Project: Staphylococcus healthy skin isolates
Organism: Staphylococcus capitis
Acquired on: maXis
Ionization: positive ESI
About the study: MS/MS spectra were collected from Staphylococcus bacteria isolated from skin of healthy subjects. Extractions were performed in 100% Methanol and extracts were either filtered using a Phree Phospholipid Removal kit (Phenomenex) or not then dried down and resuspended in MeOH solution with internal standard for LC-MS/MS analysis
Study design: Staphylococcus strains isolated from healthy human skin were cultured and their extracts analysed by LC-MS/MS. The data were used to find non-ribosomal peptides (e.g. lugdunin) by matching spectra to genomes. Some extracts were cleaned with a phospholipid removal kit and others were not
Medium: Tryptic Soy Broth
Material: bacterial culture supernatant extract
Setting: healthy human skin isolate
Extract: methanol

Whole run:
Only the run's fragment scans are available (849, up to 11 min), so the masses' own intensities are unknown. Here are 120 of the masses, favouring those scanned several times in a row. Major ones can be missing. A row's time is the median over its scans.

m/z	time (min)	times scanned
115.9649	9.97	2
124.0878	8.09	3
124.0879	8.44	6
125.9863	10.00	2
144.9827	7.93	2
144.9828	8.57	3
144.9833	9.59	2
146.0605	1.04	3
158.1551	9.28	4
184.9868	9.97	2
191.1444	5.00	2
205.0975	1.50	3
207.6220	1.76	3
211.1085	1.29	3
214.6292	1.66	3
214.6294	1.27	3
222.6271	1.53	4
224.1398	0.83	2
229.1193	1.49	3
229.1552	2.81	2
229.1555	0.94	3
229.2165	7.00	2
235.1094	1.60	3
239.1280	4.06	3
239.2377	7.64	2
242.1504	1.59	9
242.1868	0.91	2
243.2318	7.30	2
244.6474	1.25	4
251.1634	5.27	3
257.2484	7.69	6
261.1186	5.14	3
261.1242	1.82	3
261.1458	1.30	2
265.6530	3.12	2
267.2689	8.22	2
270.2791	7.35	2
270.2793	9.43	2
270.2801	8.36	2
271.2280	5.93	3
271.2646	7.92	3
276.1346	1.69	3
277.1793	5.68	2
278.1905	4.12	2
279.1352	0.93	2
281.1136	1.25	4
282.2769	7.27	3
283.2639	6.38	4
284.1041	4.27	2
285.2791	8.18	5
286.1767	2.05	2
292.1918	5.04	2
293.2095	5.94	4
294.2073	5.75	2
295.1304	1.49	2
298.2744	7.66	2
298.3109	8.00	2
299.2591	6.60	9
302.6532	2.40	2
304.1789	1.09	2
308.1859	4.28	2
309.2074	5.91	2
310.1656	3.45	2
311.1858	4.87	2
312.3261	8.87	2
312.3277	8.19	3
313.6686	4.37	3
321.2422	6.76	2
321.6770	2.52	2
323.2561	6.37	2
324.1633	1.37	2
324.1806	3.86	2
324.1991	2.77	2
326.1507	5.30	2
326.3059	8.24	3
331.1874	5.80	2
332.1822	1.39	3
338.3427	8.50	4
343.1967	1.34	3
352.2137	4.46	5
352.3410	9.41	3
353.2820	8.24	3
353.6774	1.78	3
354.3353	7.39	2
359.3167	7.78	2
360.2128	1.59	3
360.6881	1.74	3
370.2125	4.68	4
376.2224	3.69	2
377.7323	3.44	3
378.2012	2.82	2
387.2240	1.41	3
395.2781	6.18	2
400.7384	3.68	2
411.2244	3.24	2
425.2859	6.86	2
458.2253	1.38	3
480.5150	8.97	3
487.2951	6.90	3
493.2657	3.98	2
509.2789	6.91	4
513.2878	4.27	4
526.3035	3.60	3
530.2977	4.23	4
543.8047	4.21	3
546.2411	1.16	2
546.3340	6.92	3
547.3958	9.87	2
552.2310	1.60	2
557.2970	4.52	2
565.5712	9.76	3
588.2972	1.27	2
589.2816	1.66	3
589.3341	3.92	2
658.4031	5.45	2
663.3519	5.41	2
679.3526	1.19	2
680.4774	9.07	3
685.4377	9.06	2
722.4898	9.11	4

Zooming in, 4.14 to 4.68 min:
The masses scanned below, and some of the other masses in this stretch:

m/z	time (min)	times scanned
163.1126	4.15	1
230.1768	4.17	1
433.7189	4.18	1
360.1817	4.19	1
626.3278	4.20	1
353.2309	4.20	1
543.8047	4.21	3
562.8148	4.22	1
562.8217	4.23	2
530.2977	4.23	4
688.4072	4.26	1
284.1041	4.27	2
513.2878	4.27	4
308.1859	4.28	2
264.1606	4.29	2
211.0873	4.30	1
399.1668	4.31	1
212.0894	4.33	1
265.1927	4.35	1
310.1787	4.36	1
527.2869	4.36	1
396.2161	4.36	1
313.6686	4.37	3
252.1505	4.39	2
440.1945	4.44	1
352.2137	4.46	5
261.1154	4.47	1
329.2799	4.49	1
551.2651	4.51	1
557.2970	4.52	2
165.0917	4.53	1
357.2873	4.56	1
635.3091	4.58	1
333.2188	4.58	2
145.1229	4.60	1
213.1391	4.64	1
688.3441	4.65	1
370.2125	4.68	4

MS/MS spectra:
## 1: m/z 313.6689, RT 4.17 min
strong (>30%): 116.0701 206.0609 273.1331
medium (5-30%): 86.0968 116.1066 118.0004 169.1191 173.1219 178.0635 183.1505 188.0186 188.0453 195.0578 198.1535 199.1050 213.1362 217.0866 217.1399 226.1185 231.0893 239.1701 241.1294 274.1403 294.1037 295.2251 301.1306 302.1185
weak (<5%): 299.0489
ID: By mass alone: 86.0968 C5H12N+. No formula scored well. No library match.

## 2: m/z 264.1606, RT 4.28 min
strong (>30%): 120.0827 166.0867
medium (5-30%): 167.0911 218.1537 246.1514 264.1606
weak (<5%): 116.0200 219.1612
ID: [M+H]+ of C15H21NO3; a weak lead is Phe-C6:0, CCCCCC(=O)NC(Cc1ccccc1)C(=O)O or something close to it. This scan alone may not settle the call. Estimated probability 0.58.
Peak assignments: m/z 166.0867 C9H12NO2+; m/z 218.1537 C14H20NO+; m/z 246.1514 C15H20NO2+; m/z 264.1606 C15H22NO3+ (precursor)
Structure candidates for C15H21NO3 [M+H]+, most likely first: Phe-C6:0, CCCCCC(=O)NC(Cc1ccccc1)C(=O)O, p=37%; 2-(4-methylpentanoylamino)-3-phenylpropanoic acid, CC(C)CCC(=O)NC(Cc1ccccc1)C(=O)O, p=12%; none of these, p=51%

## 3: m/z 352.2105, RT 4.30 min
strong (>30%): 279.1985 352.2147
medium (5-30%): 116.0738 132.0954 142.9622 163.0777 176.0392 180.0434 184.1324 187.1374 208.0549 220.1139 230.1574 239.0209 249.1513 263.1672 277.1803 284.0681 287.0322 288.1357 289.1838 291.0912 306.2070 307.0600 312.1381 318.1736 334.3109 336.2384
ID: Neutral losses: CH2O2 to 306.2070, C2H5NO2 to 277.1803. No formula scored well. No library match.

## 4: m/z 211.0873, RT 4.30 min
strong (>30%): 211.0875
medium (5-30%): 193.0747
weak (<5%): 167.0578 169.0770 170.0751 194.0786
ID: [M+H]+ of C13H10N2O, probably 1-acetyl beta carboline, CC(=O)c1nccc2c1[nH]c1ccccc12. Estimated probability 0.72.
Peak assignments: m/z 169.0770 C11H9N2+; m/z 193.0747 C13H9N2+; m/z 211.0875 C13H11N2O+ (precursor)
Structure candidates for C13H10N2O [M+H]+, most likely first: 1-acetyl beta carboline, CC(=O)c1nccc2c1[nH]c1ccccc12, p=72%; 1-(3H-benzo[e]benzimidazol-2-yl)ethanone, CC(=O)c1nc2c(ccc3ccccc32)[nH]1, p=5%; none of these, p=23%

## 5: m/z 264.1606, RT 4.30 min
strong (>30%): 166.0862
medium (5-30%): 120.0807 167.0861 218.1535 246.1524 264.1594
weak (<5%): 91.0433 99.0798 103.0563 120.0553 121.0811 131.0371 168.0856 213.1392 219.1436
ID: Level 3: C15H21NO3 | [M+H]+ | Phe-C6:0 or isomer | CCCCCC(=O)NC(Cc1ccccc1)C(=O)O.
Peak assignments: m/z 99.0798 C6H11O+; m/z 120.0807 C8H10N+; m/z 166.0862 C9H12NO2+; m/z 167.0861 C13H11+; m/z 218.1535 C14H20NO+; m/z 264.1594 C15H22NO3+ (precursor)

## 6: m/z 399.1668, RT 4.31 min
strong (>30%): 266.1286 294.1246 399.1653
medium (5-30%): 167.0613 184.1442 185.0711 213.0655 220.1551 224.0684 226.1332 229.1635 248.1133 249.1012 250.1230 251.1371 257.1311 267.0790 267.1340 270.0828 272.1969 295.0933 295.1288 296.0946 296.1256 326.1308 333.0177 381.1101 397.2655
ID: Likely formula C20H22N4O5 ([M+H]+, ion C20H23N4O5+). This scan alone may not settle the call. Estimated probability 0.88.
Peak assignments: m/z 167.0613 C11H7N2+; m/z 185.0711 C11H9N2O+; m/z 213.0655 C12H9N2O2+; m/z 226.1332 C14H16N3+; m/z 249.1012 C16H13N2O+; m/z 250.1230 C17H16NO+; m/z 257.1311 C15H17N2O2+; m/z 266.1286 C16H16N3O+; m/z 294.1246 C17H16N3O2+; m/z 295.0933 C18H15O4+; m/z 296.0946 C17H14NO4+; m/z 399.1653 C20H23N4O5+ (precursor)
Structure candidates for C20H22N4O5 [M+H]+, most likely first: CC(C)C(NC(=O)c1cc2c(cn1)[nH]c1ccccc12)C(=O)NC(CO)C(=O)O (in silico), p=18%; none of these, p=82%

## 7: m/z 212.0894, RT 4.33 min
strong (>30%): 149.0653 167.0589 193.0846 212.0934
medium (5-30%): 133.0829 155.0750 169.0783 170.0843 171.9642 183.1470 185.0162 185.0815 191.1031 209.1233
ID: Ion formula probably C13H11N2O+. The selected precursor is its M+1 isotope peak.

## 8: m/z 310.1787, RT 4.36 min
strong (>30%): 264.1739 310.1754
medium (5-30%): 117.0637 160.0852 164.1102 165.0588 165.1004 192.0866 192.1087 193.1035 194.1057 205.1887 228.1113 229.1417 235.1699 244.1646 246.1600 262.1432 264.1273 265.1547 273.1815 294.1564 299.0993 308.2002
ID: Neutral losses: CH2O2 to 264.1739. Tentative formulas, best first: C12H28N3O4S+ 0.09. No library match.

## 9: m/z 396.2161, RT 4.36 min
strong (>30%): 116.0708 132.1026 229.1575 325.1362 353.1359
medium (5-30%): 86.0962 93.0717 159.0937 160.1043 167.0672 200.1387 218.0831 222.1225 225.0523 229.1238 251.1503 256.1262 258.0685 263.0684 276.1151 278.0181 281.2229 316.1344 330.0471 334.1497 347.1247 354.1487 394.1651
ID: By mass alone: 116.0708 C5H10NO2+, 93.0717 C7H9+, 86.0962 C5H12N+. No formula scored well. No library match.

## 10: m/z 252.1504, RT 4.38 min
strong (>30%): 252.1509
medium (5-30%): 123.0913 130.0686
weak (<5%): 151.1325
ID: Ion formula C16H18N3+; adduct and structure open. This scan alone may not settle the call.

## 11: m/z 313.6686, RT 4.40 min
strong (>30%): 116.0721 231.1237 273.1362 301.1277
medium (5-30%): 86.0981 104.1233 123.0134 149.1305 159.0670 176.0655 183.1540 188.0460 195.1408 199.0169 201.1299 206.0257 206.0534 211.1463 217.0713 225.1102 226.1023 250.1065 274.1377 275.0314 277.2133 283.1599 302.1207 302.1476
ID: By mass alone: 86.0981 C5H12N+. No formula scored well. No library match.

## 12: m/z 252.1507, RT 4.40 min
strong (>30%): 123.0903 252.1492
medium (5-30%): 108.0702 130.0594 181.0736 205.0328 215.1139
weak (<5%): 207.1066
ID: Ion formula C16H18N3+; adduct and structure open. This scan alone may not settle the call.

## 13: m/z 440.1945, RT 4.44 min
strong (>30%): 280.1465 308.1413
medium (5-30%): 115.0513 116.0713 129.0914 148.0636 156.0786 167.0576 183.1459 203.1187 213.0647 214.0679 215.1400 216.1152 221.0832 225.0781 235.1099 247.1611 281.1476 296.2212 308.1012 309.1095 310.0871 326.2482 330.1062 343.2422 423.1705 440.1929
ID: Likely formula C22H25N5O5 ([M+H]+, ion C22H26N5O5+). This scan alone may not settle the call. Estimated probability 0.73.
Peak assignments: m/z 115.0513 C4H7N2O2+; m/z 116.0713 C5H10NO2+; m/z 129.0914 C7H13O2+; m/z 203.1187 C12H15N2O+; m/z 213.0647 C12H9N2O2+; m/z 215.1400 C10H19N2O3+; m/z 280.1465 C17H18N3O+; m/z 308.1413 C18H18N3O2+; m/z 330.1062 C16H16N3O5+; m/z 423.1705 C22H23N4O5+; m/z 440.1929 C22H26N5O5+ (precursor)
Structure candidates for C22H25N5O5 [M+H]+, most likely first: CC(C)CC(NC(=O)c1cc2c(cn1)[nH]c1ccccc12)C(=O)NC(CC(N)=O)C(=O)O (in silico), p=13%; none of these, p=87%

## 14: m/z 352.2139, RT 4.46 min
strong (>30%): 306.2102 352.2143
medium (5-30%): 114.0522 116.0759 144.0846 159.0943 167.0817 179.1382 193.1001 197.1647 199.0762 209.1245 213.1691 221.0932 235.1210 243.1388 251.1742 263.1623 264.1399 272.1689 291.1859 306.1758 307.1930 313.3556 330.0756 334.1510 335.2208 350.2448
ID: Neutral losses: CH3NO to 307.1930, CH2O2 to 306.2102. No formula scored well. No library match.

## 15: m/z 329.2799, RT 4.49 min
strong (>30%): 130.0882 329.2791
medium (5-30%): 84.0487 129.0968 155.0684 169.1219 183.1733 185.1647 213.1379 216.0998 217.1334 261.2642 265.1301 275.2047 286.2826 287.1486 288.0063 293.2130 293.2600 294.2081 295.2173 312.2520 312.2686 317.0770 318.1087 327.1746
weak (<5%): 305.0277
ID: Ion formula probably C18H37N2O3+. This scan alone may not settle the call. Much of the strong signal is not assigned to this ion.

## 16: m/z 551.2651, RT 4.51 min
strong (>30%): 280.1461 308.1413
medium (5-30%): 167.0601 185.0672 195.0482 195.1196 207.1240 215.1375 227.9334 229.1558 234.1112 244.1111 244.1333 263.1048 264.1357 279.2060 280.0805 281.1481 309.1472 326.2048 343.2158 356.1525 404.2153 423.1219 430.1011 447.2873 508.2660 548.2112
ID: Likely formula C28H34N6O6 ([M+H]+, ion C28H35N6O6+). Estimated probability 0.82. Class: Carboxylic acids and derivatives. This scan alone may not settle the call.
Peak assignments: m/z 167.0601 C11H7N2+; m/z 185.0672 C6H9N4O3+; m/z 215.1375 C10H19N2O3+; m/z 234.1112 C13H16NO3+; m/z 244.1111 C18H14N+; m/z 244.1333 C15H18NO2+; m/z 279.2060 C16H27N2O2+; m/z 280.1461 C17H18N3O+; m/z 404.2153 C21H30N3O5+

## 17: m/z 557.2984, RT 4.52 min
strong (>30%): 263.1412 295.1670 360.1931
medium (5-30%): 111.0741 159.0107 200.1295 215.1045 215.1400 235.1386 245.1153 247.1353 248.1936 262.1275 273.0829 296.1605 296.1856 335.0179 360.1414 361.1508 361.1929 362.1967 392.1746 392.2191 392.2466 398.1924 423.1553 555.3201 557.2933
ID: Likely formula C29H40N4O7 ([M+H]+, ion C29H41N4O7+). This scan alone may not settle the call. Estimated probability 0.72.
Peak assignments: m/z 200.1295 C10H18NO3+; m/z 215.1400 C10H19N2O3+; m/z 235.1386 C8H19N4O4+; m/z 248.1936 C11H26N3O3+; m/z 262.1275 C11H20NO6+; m/z 273.0829 C9H13N4O6+; m/z 296.1605 C14H22N3O4+; m/z 296.1856 C16H26NO4+; m/z 360.1414 C19H22NO6+; m/z 361.1508 C17H21N4O5+

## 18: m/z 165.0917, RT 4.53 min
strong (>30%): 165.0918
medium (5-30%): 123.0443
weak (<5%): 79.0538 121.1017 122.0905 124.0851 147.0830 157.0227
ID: Likely formula C10H12O2 ([M+H]+, ion C10H13O2+). Estimated probability 0.88.
Peak assignments: m/z 121.1017 C9H13+; m/z 123.0443 C7H7O2+; m/z 165.0918 C10H13O2+ (precursor)
Structure candidates for C10H12O2 [M+H]+, most likely first: Propyl benzoate, CCCOC(=O)c1ccccc1, p=34%; Isopropyl benzoate, CC(C)OC(=O)c1ccccc1, p=4%; 3,4,6,7-tetrahydro-2H-1-benzoxepin-5-one, O=C1CCCOC2=C1CCC=C2, p=3%; none of these, p=59%

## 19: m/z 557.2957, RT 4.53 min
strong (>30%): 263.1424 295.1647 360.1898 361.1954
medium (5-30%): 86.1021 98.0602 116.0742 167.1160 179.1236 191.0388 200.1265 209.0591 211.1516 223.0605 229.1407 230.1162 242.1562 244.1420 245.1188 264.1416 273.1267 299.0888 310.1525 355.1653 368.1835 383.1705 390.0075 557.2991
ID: Likely formula C29H40N4O7 ([M+H]+, ion C29H41N4O7+). This scan alone may not settle the call. Estimated probability 0.75.
Peak assignments: m/z 98.0602 C5H8NO+; m/z 167.1160 C9H15N2O+; m/z 191.0388 C4H7N4O5+; m/z 209.0591 C14H9O2+; m/z 229.1407 C12H21O4+; m/z 230.1162 C14H16NO2+; m/z 242.1562 C16H20NO+; m/z 245.1188 C15H17O3+; m/z 263.1424 C19H19O+; m/z 264.1416 C11H22NO6+; m/z 273.1267 C20H17O+; m/z 295.1647 C15H23N2O4+; m/z 310.1525 C18H20N3O2+; m/z 355.1653 C20H23N2O4+; m/z 360.1898 C19H26N3O4+; m/z 383.1705 C20H23N4O4+; m/z 557.2991 C29H41N4O7+ (precursor)

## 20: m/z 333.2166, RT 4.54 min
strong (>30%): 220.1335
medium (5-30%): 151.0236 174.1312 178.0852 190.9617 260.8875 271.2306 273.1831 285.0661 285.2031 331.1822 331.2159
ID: Tentative formulas, best first: C19H29N2O3+ 0.10. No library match.

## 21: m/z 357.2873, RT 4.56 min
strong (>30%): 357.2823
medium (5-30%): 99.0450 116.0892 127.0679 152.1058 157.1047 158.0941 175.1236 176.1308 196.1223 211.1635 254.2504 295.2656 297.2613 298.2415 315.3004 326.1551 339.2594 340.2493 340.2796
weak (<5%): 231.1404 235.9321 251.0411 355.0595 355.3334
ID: Ion formula probably C18H37N4O3+. This scan alone may not settle the call.

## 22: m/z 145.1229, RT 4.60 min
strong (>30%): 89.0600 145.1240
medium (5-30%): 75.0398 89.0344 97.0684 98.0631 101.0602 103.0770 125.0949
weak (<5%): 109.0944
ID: Neutral losses: C3H6 to 103.0770, C4H8 to 89.0600. By mass alone: 103.0770 C5H11O2+, 89.0600 C4H9O2+. Often a marker: 89.0600 (polyethylene glycol unit); isomers are possible. Tentative formulas, best first: C8H17O2+ 0.27. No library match.

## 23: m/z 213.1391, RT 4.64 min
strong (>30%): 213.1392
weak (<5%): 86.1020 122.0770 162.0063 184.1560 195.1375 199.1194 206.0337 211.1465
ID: Ion formula probably C14H17N2+. This scan alone may not settle the call.

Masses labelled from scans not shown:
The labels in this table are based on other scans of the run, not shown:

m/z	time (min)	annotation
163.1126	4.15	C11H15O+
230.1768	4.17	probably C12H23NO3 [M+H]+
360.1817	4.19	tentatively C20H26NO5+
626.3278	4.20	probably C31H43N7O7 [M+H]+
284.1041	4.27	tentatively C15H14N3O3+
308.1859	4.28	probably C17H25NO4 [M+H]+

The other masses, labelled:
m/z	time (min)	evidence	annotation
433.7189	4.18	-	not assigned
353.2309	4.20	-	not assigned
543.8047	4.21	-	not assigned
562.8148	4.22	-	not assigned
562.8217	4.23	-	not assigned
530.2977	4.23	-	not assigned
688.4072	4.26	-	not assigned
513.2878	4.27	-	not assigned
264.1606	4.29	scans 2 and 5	tentatively Phe-C6:0 or an isomer, C15H21NO3 [M+H]+
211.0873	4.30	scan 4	likely 1-acetyl beta carboline, C13H10N2O [M+H]+
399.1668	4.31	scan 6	probably C20H22N4O5 [M+H]+
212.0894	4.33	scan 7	perhaps an isotope peak of C13H11N2O+
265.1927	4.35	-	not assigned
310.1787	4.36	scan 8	not assigned
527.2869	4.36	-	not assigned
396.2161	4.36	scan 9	not assigned
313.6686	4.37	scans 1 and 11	not assigned
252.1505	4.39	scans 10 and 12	probably C16H18N3+
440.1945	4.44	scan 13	probably C22H25N5O5 [M+H]+
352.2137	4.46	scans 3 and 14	not assigned
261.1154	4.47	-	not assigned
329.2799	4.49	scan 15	tentatively C18H37N2O3+ (the spectrum may be mixed)
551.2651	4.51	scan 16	probably C28H34N6O6 [M+H]+
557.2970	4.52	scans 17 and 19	probably C29H40N4O7 [M+H]+
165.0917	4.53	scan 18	probably C10H12O2 [M+H]+
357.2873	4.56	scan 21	tentatively C18H37N4O3+
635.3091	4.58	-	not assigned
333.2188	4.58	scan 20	not assigned
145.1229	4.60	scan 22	not assigned
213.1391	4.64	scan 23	tentatively C14H17N2+
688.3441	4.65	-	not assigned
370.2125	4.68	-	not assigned